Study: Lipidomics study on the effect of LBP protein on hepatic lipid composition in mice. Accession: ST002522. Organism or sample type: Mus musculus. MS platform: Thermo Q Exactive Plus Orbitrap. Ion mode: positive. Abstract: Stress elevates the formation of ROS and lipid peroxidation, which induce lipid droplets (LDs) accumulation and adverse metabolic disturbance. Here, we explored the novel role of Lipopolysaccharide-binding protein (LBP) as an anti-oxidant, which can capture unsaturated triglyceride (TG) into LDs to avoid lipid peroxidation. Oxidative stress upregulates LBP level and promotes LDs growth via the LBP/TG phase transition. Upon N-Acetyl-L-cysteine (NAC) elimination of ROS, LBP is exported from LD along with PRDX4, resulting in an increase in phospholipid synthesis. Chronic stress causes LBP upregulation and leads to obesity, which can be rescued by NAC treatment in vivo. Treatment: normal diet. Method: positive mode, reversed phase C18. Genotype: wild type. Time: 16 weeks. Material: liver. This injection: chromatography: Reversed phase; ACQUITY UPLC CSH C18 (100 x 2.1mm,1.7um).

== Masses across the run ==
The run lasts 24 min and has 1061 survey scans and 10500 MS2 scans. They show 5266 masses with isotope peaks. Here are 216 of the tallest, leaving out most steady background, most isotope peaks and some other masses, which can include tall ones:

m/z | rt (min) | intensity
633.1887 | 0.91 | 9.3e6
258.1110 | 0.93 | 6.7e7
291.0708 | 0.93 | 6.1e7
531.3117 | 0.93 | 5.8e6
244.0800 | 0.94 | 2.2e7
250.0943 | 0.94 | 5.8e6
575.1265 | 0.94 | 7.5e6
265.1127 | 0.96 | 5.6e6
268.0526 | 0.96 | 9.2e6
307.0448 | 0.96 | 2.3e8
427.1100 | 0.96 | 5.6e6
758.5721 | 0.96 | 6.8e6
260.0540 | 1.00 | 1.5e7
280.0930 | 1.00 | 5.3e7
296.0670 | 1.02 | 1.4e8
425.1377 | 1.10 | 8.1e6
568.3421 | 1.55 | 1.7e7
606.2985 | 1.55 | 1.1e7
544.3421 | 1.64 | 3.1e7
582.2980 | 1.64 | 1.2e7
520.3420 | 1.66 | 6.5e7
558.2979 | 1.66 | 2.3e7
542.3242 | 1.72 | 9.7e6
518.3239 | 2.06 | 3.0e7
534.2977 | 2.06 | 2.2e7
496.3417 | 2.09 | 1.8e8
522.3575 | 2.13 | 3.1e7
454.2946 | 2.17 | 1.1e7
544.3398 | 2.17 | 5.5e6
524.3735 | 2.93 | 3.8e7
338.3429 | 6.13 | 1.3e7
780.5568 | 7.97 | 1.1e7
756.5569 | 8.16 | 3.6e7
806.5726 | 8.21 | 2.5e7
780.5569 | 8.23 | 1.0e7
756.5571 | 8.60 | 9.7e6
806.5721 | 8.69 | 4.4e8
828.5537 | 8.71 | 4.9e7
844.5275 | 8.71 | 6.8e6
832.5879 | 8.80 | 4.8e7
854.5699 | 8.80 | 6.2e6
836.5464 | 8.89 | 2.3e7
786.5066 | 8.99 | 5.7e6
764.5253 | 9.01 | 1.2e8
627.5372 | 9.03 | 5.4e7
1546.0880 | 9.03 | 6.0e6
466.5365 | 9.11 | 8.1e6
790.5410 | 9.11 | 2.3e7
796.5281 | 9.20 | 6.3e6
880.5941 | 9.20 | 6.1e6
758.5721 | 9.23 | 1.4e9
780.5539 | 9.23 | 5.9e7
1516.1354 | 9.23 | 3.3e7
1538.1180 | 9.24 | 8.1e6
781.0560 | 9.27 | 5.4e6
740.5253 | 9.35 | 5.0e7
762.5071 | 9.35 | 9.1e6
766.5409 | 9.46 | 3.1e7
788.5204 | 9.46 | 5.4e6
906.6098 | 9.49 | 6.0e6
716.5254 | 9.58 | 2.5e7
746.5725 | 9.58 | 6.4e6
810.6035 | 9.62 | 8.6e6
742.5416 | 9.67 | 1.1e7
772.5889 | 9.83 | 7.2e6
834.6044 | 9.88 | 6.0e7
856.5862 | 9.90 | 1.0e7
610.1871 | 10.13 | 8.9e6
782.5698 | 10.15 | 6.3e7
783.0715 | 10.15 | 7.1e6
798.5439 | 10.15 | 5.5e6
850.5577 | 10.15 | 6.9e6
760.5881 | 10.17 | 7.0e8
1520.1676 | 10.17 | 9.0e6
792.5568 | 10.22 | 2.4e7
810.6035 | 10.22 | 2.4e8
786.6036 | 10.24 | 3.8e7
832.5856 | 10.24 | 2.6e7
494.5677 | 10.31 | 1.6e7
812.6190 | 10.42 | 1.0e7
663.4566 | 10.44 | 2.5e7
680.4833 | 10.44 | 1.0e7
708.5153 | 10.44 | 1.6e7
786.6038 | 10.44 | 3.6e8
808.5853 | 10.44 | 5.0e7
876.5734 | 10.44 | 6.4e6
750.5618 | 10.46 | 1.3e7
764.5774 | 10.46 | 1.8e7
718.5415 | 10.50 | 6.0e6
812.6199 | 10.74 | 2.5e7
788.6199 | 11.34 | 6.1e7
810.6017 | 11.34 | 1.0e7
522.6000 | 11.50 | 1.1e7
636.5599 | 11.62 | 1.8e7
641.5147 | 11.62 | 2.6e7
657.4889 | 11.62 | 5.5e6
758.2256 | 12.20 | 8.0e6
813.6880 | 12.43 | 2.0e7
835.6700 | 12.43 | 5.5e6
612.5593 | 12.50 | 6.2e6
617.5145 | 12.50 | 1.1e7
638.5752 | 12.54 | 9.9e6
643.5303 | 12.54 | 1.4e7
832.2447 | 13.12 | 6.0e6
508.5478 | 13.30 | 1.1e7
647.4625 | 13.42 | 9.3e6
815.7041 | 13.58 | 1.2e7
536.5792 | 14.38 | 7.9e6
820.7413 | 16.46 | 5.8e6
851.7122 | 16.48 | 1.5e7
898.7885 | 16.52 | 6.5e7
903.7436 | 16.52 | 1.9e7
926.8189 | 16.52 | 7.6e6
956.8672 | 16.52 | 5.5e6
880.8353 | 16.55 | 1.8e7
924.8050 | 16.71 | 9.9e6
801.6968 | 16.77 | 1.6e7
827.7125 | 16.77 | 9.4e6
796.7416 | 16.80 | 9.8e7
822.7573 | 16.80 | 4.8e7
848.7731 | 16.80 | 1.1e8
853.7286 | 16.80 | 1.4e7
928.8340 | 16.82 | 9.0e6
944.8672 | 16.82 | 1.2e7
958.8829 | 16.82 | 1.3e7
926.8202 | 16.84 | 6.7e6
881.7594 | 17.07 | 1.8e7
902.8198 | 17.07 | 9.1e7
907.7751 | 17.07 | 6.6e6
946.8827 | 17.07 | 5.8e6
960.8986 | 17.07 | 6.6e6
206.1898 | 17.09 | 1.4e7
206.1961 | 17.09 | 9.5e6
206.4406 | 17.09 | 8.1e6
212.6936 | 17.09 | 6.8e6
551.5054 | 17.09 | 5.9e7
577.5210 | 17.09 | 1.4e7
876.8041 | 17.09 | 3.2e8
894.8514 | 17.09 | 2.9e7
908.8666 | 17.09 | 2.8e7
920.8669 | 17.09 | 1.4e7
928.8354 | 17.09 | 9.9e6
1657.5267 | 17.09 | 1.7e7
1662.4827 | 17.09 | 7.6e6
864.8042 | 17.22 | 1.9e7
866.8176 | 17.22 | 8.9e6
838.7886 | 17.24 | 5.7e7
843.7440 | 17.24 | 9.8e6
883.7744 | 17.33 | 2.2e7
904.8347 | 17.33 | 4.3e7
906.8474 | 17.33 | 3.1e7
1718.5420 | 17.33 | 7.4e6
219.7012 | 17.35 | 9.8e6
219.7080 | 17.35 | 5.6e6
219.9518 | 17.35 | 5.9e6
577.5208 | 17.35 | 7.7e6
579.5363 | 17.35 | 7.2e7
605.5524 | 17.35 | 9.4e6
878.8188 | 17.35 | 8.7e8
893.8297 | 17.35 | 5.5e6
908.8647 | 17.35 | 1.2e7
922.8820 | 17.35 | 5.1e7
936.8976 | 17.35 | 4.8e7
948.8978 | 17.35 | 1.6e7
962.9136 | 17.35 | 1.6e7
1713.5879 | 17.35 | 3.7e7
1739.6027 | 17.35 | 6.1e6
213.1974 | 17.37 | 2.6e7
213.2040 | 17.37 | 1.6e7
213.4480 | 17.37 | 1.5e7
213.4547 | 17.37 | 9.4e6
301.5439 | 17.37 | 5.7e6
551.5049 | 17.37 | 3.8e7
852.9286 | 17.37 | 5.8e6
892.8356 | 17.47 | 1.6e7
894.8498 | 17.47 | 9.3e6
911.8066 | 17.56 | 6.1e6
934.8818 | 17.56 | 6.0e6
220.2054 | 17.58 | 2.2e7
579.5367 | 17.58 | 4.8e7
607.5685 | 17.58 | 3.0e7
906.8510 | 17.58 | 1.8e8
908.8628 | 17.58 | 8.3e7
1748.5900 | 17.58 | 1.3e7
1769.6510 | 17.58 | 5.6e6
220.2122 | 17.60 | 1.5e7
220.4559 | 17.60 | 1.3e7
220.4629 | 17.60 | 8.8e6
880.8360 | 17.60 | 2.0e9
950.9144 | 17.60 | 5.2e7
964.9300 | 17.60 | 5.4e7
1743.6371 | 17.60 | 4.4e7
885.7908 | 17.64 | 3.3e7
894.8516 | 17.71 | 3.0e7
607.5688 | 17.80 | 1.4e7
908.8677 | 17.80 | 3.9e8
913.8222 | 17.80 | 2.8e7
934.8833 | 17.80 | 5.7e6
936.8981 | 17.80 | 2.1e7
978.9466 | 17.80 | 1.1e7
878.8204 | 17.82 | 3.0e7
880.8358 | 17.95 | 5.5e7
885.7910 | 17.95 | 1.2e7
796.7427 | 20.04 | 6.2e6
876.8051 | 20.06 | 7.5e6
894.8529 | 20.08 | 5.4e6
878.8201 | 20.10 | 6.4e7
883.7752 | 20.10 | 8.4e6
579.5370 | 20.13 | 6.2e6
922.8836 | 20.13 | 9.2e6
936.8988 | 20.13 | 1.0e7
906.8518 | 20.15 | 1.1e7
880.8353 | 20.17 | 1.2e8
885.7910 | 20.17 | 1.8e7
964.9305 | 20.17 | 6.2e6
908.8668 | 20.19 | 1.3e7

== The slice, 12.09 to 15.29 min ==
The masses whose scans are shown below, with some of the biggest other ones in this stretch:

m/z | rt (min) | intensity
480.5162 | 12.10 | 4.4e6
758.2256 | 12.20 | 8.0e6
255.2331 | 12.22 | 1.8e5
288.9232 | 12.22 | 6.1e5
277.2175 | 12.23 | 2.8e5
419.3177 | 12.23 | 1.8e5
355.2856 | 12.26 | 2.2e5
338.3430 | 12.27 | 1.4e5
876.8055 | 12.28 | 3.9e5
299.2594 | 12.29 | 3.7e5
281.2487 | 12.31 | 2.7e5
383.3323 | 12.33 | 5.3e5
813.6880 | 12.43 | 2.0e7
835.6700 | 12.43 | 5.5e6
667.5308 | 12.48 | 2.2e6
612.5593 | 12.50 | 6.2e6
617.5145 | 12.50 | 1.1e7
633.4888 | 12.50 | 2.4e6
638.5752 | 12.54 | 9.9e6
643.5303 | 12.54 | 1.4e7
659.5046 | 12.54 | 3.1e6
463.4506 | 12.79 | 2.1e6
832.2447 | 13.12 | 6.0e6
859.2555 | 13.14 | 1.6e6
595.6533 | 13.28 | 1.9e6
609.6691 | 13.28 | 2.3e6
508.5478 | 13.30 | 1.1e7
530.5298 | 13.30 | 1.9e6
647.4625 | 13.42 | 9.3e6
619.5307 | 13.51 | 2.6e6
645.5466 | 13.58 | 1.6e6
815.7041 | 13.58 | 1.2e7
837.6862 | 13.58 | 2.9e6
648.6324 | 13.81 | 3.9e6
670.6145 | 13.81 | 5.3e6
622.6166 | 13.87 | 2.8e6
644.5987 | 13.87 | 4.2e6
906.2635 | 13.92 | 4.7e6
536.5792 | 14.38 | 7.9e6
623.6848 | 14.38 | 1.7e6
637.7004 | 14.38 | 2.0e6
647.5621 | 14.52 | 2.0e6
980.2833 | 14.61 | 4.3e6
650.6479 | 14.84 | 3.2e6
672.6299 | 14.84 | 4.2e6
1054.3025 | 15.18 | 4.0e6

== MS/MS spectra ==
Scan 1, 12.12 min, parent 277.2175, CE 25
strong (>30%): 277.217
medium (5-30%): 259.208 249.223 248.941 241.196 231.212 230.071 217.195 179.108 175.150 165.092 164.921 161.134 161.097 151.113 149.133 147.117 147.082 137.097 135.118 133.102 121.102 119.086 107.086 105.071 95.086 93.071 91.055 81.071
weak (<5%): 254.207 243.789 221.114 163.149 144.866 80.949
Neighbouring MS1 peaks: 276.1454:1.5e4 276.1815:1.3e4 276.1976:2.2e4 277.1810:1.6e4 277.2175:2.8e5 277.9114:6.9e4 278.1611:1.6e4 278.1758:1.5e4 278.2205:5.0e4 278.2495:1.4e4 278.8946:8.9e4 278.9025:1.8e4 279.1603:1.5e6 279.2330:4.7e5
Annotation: Ion formula C18H29O2+; adduct and structure open. Estimated probability 1.00.
Peaks:
  81.071 C6H9+ loss of C12H20O2
  91.055 C7H7+ loss of C11H22O2
  93.071 C7H9+ loss of C11H20O2
  95.086 C7H11+ loss of C11H18O2
  105.071 C8H9+ loss of C10H20O2
  107.086 C8H11+ loss of C10H18O2
  119.086 C9H11+ loss of C9H18O2
  121.102 C9H13+ loss of C9H16O2
  133.102 C10H13+ loss of C8H16O2
  135.118 C10H15+ loss of C8H14O2
  137.097 C9H13O+ loss of C9H16O
  147.082 C10H11O+ loss of C8H18O
  147.117 C11H15+ loss of C7H14O2
  149.133 C11H17+ loss of C7H12O2
  151.113 C10H15O+ loss of C8H14O
  161.097 C11H13O+ loss of C7H16O
  161.134 C12H17+ loss of C6H12O2
  163.149 C12H19+ loss of C6H10O2
  165.092 C10H13O2+ loss of C8H16
  175.150 C13H19+ loss of C5H10O2
  179.108 C11H15O2+ loss of C7H14
  231.212 C17H27+ loss of CH2O2
  241.196 C18H25+ loss of 2 H2O
  249.223 C17H29O+ loss of CO
  259.208 C18H27O+ loss of H2O
  277.217 precursor

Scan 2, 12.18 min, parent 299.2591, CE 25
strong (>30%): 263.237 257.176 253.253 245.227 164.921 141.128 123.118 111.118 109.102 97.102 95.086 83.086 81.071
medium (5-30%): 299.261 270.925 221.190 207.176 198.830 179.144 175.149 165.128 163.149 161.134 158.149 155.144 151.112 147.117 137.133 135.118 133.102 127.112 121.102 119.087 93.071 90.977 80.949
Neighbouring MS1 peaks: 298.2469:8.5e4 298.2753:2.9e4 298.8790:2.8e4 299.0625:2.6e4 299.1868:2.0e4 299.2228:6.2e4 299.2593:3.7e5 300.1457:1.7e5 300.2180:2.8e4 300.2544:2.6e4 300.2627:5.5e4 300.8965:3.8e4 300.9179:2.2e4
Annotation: Ion formula C18H35O3+; adduct and structure open. Estimated probability 1.00.
Peaks:
  81.071 C6H9+
  83.086 C6H11+
  93.071 C7H9+
  95.086 C7H11+
  97.102 C7H13+
  109.102 C8H13+ loss of C10H22O3
  111.118 C8H15+ loss of C10H20O3
  119.087 C9H11+
  121.102 C9H13+
  123.118 C9H15+ loss of C9H20O3
  127.112 C8H15O+ loss of C10H20O2
  133.102 C10H13+
  135.118 C10H15+
  137.133 C10H17+ loss of C8H18O3
  141.128 C9H17O+ loss of C9H18O2
  147.117 C11H15+
  151.112 C10H15O+
  155.144 C10H19O+ loss of C8H16O2
  161.134 C12H17+
  163.149 C12H19+
  299.261 precursor

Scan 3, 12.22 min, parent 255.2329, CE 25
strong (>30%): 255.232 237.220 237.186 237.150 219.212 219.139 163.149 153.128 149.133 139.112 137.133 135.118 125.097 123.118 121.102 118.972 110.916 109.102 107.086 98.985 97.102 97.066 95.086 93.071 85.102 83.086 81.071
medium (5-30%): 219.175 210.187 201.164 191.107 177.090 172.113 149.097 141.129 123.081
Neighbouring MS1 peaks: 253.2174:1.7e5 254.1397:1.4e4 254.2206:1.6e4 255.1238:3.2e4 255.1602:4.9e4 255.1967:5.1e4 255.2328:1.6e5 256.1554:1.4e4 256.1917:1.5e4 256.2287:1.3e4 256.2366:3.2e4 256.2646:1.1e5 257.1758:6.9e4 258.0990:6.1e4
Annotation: Ion formula C16H31O2+; adduct and structure open. Estimated probability 1.00.
Peaks:
  81.071 C6H9+ loss of C10H22O2
  83.086 C6H11+ loss of C10H20O2
  85.102 C6H13+ loss of C10H18O2
  93.071 C7H9+
  95.086 C7H11+ loss of C9H20O2
  97.066 C6H9O+ loss of C10H22O
  97.102 C7H13+ loss of C9H18O2
  107.086 C8H11+
  109.102 C8H13+ loss of C8H18O2
  121.102 C9H13+
  123.081 C8H11O+
  123.118 C9H15+ loss of C7H16O2
  125.097 C8H13O+ loss of C8H18O
  135.118 C10H15+
  137.133 C10H17+ loss of C6H14O2
  139.112 C9H15O+ loss of C7H16O
  141.129 C9H17O+ loss of C7H14O
  153.128 C10H17O+ loss of C6H14O
  219.212 C16H27+ loss of 2 H2O
  255.232 precursor

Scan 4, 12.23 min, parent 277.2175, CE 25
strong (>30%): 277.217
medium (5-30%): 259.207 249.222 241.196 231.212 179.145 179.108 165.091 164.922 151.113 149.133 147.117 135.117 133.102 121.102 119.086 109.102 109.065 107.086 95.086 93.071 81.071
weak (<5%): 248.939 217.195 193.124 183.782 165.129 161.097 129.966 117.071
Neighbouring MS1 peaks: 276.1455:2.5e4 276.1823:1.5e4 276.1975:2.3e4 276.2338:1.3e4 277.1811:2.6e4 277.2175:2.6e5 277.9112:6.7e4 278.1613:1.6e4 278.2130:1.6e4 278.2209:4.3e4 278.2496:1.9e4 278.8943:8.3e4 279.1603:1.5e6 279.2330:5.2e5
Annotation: Ion formula C18H29O2+; adduct and structure open. Estimated probability 1.00.
Peaks:
  81.071 C6H9+ loss of C12H20O2
  93.071 C7H9+ loss of C11H20O2
  95.086 C7H11+ loss of C11H18O2
  107.086 C8H11+ loss of C10H18O2
  109.065 C7H9O+ loss of C11H20O
  109.102 C8H13+ loss of C10H16O2
  117.071 C9H9+ loss of C9H20O2
  119.086 C9H11+ loss of C9H18O2
  121.102 C9H13+ loss of C9H16O2
  133.102 C10H13+ loss of C8H16O2
  135.117 C10H15+ loss of C8H14O2
  147.117 C11H15+ loss of C7H14O2
  149.133 C11H17+ loss of C7H12O2
  151.113 C10H15O+ loss of C8H14O
  161.097 C11H13O+ loss of C7H16O
  165.129 C11H17O+ loss of C7H12O
  179.108 C11H15O2+ loss of C7H14
  179.145 C12H19O+ loss of C6H10O
  193.124 C12H17O2+ loss of C6H12
  231.212 C17H27+ loss of CH2O2
  277.217 precursor

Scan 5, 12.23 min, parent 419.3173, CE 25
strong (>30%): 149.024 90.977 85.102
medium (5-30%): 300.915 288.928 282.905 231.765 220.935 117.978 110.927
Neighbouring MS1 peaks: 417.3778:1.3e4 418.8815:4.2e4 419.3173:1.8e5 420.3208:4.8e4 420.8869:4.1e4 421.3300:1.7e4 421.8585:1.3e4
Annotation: Tentatively Diisononyl phthalate, CC(C)CCCCCCOC(=O)c1ccccc1C(=O)OCCCCCCC(C)C or a related isomer (C26H42O4, [M+H]+). Estimated probability 0.61. Class: Benzene and substituted derivatives. This scan alone may not settle the call.
Ranked candidates for C26H42O4 [M+H]+:
  Diisononyl phthalate, CC(C)CCCCCCOC(=O)c1ccccc1C(=O)OCCCCCCC(C)C (38%)
  Octyl decyl phthalate, CCCCCCCCCCOC(=O)c1ccccc1C(=O)OCCCCCCCC (4%)
  bis(2-ethylheptyl) benzene-1,2-dicarboxylate, CCCCCC(CC)COC(=O)c1ccccc1C(=O)OCC(CC)CCCCC (3%)
  not listed (55%)
Peaks:
  85.102 C6H13+
  149.024 C8H5O3+

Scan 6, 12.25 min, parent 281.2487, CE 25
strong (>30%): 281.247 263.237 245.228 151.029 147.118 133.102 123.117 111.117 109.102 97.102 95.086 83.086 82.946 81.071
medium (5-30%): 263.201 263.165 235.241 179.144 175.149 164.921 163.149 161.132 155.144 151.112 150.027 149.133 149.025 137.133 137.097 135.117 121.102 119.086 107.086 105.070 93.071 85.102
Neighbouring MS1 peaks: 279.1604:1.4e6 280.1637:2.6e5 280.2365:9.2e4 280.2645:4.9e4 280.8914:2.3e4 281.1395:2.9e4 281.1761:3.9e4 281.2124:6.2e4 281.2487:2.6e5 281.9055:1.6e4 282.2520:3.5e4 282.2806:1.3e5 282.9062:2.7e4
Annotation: Ion formula C18H33O2+; adduct and structure open. Estimated probability 1.00. Class: Fatty Acyls.
Peaks:
  81.071 C6H9+
  83.086 C6H11+ loss of C12H22O2
  85.102 C6H13+ loss of C12H20O2
  93.071 C7H9+ loss of C11H24O2
  95.086 C7H11+ loss of C11H22O2
  97.102 C7H13+ loss of C11H20O2
  105.070 C8H9+
  107.086 C8H11+ loss of C10H22O2
  109.102 C8H13+ loss of C10H20O2
  111.117 C8H15+ loss of C10H18O2
  119.086 C9H11+
  121.102 C9H13+ loss of C9H20O2
  123.117 C9H15+ loss of C9H18O2
  133.102 C10H13+
  135.117 C10H15+ loss of C8H18O2
  137.097 C9H13O+ loss of C9H20O
  147.118 C11H15+
  151.112 C10H15O+ loss of C8H18O
  155.144 C10H19O+ loss of C8H14O
  163.149 C12H19+ loss of C6H14O2
  179.144 C12H19O+ loss of C6H14O
  245.228 C18H29+ loss of 2 H2O
  281.247 precursor

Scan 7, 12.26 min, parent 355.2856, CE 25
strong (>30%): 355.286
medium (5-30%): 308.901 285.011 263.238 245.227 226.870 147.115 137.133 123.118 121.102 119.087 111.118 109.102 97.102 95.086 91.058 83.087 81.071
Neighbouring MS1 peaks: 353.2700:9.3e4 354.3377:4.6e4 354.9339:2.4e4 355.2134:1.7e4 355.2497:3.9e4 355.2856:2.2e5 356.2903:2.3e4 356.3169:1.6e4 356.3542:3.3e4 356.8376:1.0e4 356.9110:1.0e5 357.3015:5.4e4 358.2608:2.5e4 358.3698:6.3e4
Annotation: Ion formula C21H39O4+; adduct and structure open. Estimated probability 0.99.
Peaks:
  81.071 C6H9+
  83.087 C6H11+
  95.086 C7H11+
  97.102 C7H13+
  109.102 C8H13+
  111.118 C8H15+
  119.087 C9H11+
  121.102 C9H13+
  123.118 C9H15+
  137.133 C10H17+
  263.238 C18H31O+ loss of C3H8O3
  355.286 precursor

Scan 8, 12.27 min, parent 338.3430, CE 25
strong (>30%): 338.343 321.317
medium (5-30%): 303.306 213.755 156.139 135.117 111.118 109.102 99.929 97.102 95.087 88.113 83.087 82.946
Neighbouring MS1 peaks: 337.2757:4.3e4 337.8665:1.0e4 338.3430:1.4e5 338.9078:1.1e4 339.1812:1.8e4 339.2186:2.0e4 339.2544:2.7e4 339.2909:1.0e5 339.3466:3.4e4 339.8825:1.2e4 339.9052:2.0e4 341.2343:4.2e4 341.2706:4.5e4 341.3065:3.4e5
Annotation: A weak lead: FA 22:1 amide, C22H43NO, [M+H]+. Estimated probability 0.60.
Peaks:
  83.087 C6H11+
  88.113 C5H14N+
  95.087 C7H11+
  97.102 C7H13+
  109.102 C8H13+
  111.118 C8H15+
  135.117 C10H15+
  156.139 C9H18NO+ loss of C13H26
  303.306 C22H39+ loss of H2O + NH3
  321.317 C22H41O+ loss of NH3
  338.343 precursor

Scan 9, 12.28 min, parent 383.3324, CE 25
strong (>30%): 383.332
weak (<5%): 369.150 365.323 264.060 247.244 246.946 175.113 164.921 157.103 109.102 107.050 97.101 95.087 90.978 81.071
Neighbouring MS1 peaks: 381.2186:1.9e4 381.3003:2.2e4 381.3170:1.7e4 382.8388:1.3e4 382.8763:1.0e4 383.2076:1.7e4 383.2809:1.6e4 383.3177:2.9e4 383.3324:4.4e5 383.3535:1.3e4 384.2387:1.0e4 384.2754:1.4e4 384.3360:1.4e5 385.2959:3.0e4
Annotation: Ion formula C27H43O+; adduct and structure open. Estimated probability 0.99. Class: Steroids and steroid derivatives.
Ranked candidates:
  3,5-cholestadien-7-one, CC(C)CCCC(C)C1CCC2C3C(=O)C=C4C=CCCC4(C)C3CCC12C as [M+H]+ (21%)
  CC(C)CCCC(C)C1CCC2C3=CC=C4CC(=O)CCC4(C)C3CCC21C as [M+H]+ (12%)
  7-Oxocholesterol, CC(C)CCCC(C)C1CCC2C3C(=O)C=C4CC(O)CCC4(C)C3CCC12C as [M+H-H2O]+ (6%)
  CC(C)CCCC(C)C1CCC2C3C(C=O)=C4C=CCCC4(C)C3CCC12C as [M+H]+ (5%)
  CC(C)CCCC(C)C1CCC2C3CC(=O)C4=CC=CCC4(C)C3CCC12C as [M+H]+ (3%)
  not listed (53%)
Peaks:
  81.071 C6H9+
  95.087 C7H11+
  97.101 C7H13+
  107.050 C7H7O+
  109.102 C8H13+
  157.103 C12H13+
  175.113 C12H15O+
  247.244 C18H31+ loss of C9H12O
  365.323 C27H41+ loss of H2O
  383.332 precursor

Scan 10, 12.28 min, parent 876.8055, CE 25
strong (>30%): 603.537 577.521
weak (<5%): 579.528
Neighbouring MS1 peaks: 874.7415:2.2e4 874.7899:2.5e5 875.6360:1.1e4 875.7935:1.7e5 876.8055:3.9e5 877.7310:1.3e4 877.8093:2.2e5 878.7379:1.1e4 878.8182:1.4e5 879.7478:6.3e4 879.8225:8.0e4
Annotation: triacylglycerol; TG 52:2; C55H102O6; [M+NH4]+.
Peaks:
  603.537 C39H71O4+

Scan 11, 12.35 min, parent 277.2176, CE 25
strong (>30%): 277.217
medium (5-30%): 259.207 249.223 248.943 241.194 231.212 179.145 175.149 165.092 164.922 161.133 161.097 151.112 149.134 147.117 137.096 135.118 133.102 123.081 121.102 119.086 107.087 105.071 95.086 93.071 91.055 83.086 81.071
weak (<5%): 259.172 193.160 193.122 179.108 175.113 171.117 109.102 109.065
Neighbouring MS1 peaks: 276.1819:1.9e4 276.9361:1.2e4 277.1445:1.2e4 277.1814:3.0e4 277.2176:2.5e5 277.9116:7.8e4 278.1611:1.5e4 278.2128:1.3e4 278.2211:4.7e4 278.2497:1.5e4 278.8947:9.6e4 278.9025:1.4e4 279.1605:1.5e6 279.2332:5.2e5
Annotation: Ion formula C18H29O2+; adduct and structure open. Estimated probability 1.00.
Peaks:
  81.071 C6H9+ loss of C12H20O2
  83.086 C6H11+ loss of C12H18O2
  91.055 C7H7+ loss of C11H22O2
  93.071 C7H9+ loss of C11H20O2
  95.086 C7H11+ loss of C11H18O2
  105.071 C8H9+ loss of C10H20O2
  107.087 C8H11+ loss of C10H18O2
  109.065 C7H9O+ loss of C11H20O
  109.102 C8H13+ loss of C10H16O2
  119.086 C9H11+ loss of C9H18O2
  121.102 C9H13+ loss of C9H16O2
  123.081 C8H11O+ loss of C10H18O
  133.102 C10H13+ loss of C8H16O2
  135.118 C10H15+ loss of C8H14O2
  137.096 C9H13O+ loss of C9H16O
  147.117 C11H15+ loss of C7H14O2
  149.134 C11H17+ loss of C7H12O2
  161.097 C11H13O+ loss of C7H16O
  165.092 C10H13O2+ loss of C8H16
  175.113 C12H15O+ loss of C6H14O
  175.149 C13H19+ loss of C5H10O2
  179.108 C11H15O2+ loss of C7H14
  179.145 C12H19O+ loss of C6H10O
  193.160 C13H21O+ loss of C5H8O
  231.212 C17H27+ loss of CH2O2
  249.223 C17H29O+ loss of CO
  259.207 C18H27O+ loss of H2O
  277.217 precursor

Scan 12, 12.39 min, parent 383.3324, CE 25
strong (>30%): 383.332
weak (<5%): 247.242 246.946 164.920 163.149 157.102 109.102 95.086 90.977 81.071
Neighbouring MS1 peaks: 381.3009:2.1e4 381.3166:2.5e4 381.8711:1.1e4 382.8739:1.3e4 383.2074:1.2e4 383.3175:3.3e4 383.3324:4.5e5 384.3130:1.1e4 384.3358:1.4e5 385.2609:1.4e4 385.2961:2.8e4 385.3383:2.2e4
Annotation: Ion formula C27H43O+; adduct and structure open. Estimated probability 1.00. Class: Steroids and steroid derivatives.
Peaks:
  81.071 C6H9+
  95.086 C7H11+
  109.102 C8H13+
  157.102 C12H13+
  163.149 C12H19+
  383.332 precursor

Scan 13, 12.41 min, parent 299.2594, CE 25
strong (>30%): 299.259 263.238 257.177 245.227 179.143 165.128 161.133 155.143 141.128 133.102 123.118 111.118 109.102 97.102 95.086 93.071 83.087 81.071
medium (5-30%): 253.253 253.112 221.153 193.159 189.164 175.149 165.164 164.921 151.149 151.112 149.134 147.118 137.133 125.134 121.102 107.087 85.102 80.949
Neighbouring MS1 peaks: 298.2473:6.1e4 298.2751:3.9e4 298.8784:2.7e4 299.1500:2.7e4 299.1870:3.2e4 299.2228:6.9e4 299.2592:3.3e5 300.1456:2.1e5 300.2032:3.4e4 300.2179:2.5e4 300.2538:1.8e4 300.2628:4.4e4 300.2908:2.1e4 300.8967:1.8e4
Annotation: Ion formula C18H35O3+; adduct and structure open. Estimated probability 1.00.
Peaks:
  81.071 C6H9+
  83.087 C6H11+
  85.102 C6H13+
  93.071 C7H9+
  95.086 C7H11+
  97.102 C7H13+
  107.087 C8H11+
  109.102 C8H13+ loss of C10H22O3
  111.118 C8H15+ loss of C10H20O3
  121.102 C9H13+
  123.118 C9H15+ loss of C9H20O3
  125.134 C9H17+ loss of C9H18O3
  133.102 C10H13+
  137.133 C10H17+ loss of C8H18O3
  141.128 C9H17O+ loss of C9H18O2
  147.118 C11H15+
  149.134 C11H17+
  151.112 C10H15O+
  151.149 C11H19+ loss of C7H16O3
  155.143 C10H19O+ loss of C8H16O2
  161.133 C12H17+
  299.259 precursor

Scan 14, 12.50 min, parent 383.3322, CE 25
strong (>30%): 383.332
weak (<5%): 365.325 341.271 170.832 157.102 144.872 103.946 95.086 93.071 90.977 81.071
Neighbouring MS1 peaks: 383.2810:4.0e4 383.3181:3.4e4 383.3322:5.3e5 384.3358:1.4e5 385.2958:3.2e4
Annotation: Ion formula C27H43O+; adduct and structure open. Estimated probability 0.97. Class: Steroids and steroid derivatives.
Ranked candidates:
  3,5-cholestadien-7-one, CC(C)CCCC(C)C1CCC2C3C(=O)C=C4C=CCCC4(C)C3CCC12C as [M+H]+ (23%)
  7-Oxocholesterol, CC(C)CCCC(C)C1CCC2C3C(=O)C=C4CC(O)CCC4(C)C3CCC12C as [M+H-H2O]+ (10%)
  CC(C)CCCC(C)C1CCC2C3C(C=O)=C4C=CCCC4(C)C3CCC12C as [M+H]+ (9%)
  not listed (58%)
Peaks:
  81.071 C6H9+
  93.071 C7H9+
  95.086 C7H11+
  157.102 C12H13+
  365.325 C27H41+ loss of H2O
  383.332 precursor

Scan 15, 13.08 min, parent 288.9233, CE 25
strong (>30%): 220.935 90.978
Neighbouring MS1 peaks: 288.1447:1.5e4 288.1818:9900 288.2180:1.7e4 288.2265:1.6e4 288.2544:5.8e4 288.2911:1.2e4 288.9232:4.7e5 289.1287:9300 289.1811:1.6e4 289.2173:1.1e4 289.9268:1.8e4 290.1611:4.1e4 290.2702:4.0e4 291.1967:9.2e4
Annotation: Reads as inorganic or metal-containing ion. This scan alone may not settle the call. Estimated probability 0.78.

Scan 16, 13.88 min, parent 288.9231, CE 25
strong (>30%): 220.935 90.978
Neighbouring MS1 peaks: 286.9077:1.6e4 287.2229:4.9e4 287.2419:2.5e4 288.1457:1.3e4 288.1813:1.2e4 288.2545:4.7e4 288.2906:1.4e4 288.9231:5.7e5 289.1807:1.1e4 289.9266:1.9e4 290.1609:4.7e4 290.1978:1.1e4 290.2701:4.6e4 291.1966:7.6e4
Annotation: Reads as inorganic or metal-containing ion. Estimated probability 0.65.

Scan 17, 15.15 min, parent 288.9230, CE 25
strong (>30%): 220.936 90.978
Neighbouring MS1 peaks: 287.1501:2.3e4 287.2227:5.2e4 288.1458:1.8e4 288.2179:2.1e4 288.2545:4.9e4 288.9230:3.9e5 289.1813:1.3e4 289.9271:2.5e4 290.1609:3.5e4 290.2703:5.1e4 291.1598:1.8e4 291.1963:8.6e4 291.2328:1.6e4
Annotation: Reads as inorganic or metal-containing ion. Estimated probability 0.80.

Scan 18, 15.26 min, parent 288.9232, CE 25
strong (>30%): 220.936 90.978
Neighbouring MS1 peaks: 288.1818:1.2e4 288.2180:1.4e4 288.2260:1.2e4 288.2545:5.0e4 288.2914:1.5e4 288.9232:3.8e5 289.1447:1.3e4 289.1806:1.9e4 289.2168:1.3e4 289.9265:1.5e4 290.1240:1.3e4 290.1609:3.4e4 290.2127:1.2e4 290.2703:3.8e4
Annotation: Reads as inorganic or metal-containing ion. Estimated probability 0.65.

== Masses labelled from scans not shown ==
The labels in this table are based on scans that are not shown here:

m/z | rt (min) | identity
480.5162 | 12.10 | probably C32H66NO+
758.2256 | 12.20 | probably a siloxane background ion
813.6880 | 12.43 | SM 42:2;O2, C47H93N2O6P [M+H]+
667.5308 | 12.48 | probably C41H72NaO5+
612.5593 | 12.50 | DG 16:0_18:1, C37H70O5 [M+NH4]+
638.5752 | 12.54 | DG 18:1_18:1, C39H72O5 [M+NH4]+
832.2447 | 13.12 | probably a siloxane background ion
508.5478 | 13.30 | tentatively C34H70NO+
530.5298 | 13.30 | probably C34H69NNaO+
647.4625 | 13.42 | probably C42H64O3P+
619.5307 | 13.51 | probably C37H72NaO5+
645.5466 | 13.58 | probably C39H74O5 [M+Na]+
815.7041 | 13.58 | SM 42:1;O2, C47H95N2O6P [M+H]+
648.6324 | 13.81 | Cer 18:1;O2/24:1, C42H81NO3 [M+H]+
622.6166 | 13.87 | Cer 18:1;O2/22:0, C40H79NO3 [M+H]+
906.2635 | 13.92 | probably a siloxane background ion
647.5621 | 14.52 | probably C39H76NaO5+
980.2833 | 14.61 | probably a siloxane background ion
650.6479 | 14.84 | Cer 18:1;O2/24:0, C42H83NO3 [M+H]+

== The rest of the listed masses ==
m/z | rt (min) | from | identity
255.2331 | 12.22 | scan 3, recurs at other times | C16H31O2+ (perhaps background, or a peak's tail)
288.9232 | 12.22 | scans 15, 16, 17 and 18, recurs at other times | probably an inorganic or metal-containing ion (perhaps background, or a peak's tail)
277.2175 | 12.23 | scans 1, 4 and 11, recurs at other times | C18H29O2+ (perhaps background, or a peak's tail)
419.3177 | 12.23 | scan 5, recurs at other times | tentatively Diisononyl phthalate or an isomer, C26H42O4 [M+H]+, usually a lab contaminant (perhaps background, or a peak's tail)
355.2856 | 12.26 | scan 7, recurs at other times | C21H39O4+ (perhaps background, or a peak's tail)
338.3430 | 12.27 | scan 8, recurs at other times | tentatively FA 22:1 amide, C22H43NO [M+H]+, usually a lab contaminant (perhaps background, or a peak's tail)
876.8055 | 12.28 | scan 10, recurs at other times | TG 52:2, C55H102O6 [M+NH4]+ (perhaps background, or a peak's tail)
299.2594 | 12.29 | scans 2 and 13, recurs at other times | C18H35O3+ (perhaps background, or a peak's tail)
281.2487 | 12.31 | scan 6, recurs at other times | C18H33O2+ (perhaps background, or a peak's tail)
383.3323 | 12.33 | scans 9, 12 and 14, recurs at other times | C27H43O+ (perhaps background, or a peak's tail)
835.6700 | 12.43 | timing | probably [M+Na]+ of the molecule that gives 813.6880 (SM 42:2;O2)
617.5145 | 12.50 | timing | probably [M+Na]+ of the molecule that gives 612.5593 (DG 16:0_18:1)
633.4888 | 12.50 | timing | probably [M+K]+ of the molecule that gives 612.5593 (DG 16:0_18:1)
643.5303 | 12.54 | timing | probably [M+Na]+ of the molecule that gives 638.5752 (DG 18:1_18:1)
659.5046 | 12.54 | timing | probably [M+K]+ of the molecule that gives 638.5752 (DG 18:1_18:1)
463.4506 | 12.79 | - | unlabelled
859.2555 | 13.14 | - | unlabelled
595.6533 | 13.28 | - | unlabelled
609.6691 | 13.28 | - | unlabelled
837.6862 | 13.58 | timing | probably [M+Na]+ of the molecule that gives 815.7041 (SM 42:1;O2)
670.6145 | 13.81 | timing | probably [M+Na]+ of the molecule that gives 648.6324 (Cer 18:1;O2/24:1)
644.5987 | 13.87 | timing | probably [M+Na]+ of the molecule that gives 622.6166 (Cer 18:1;O2/22:0)
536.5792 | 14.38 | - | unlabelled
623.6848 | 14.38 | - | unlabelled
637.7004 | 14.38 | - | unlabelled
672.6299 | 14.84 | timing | probably [M+Na]+ of the molecule that gives 650.6479 (Cer 18:1;O2/24:0)
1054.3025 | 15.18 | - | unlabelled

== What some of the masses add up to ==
- At 12.43 min, 2 masses probably come from one molecule, SM 42:2;O2 (C47H93N2O6P): 813.6880 [M+H]+ and 835.6700 [M+Na]+.
- At 12.50 min, 3 masses probably come from one molecule, DG 16:0_18:1 (C37H70O5): 612.5593 [M+NH4]+, 617.5145 [M+Na]+ and 633.4888 [M+K]+.
- At 12.54 min, 3 masses probably come from one molecule, DG 18:1_18:1 (C39H72O5): 638.5752 [M+NH4]+, 643.5303 [M+Na]+ and 659.5046 [M+K]+.
- At 13.58 min, 2 masses probably come from one molecule, SM 42:1;O2 (C47H95N2O6P): 815.7041 [M+H]+ and 837.6862 [M+Na]+.
- At 13.81 min, 2 masses probably come from one molecule, Cer 18:1;O2/24:1 (C42H81NO3): 648.6324 [M+H]+ and 670.6145 [M+Na]+.
- At 13.87 min, 2 masses probably come from one molecule, Cer 18:1;O2/22:0 (C40H79NO3): 622.6166 [M+H]+ and 644.5987 [M+Na]+.
- At 14.84 min, 2 masses probably come from one molecule, Cer 18:1;O2/24:0 (C42H83NO3): 650.6479 [M+H]+ and 672.6299 [M+Na]+.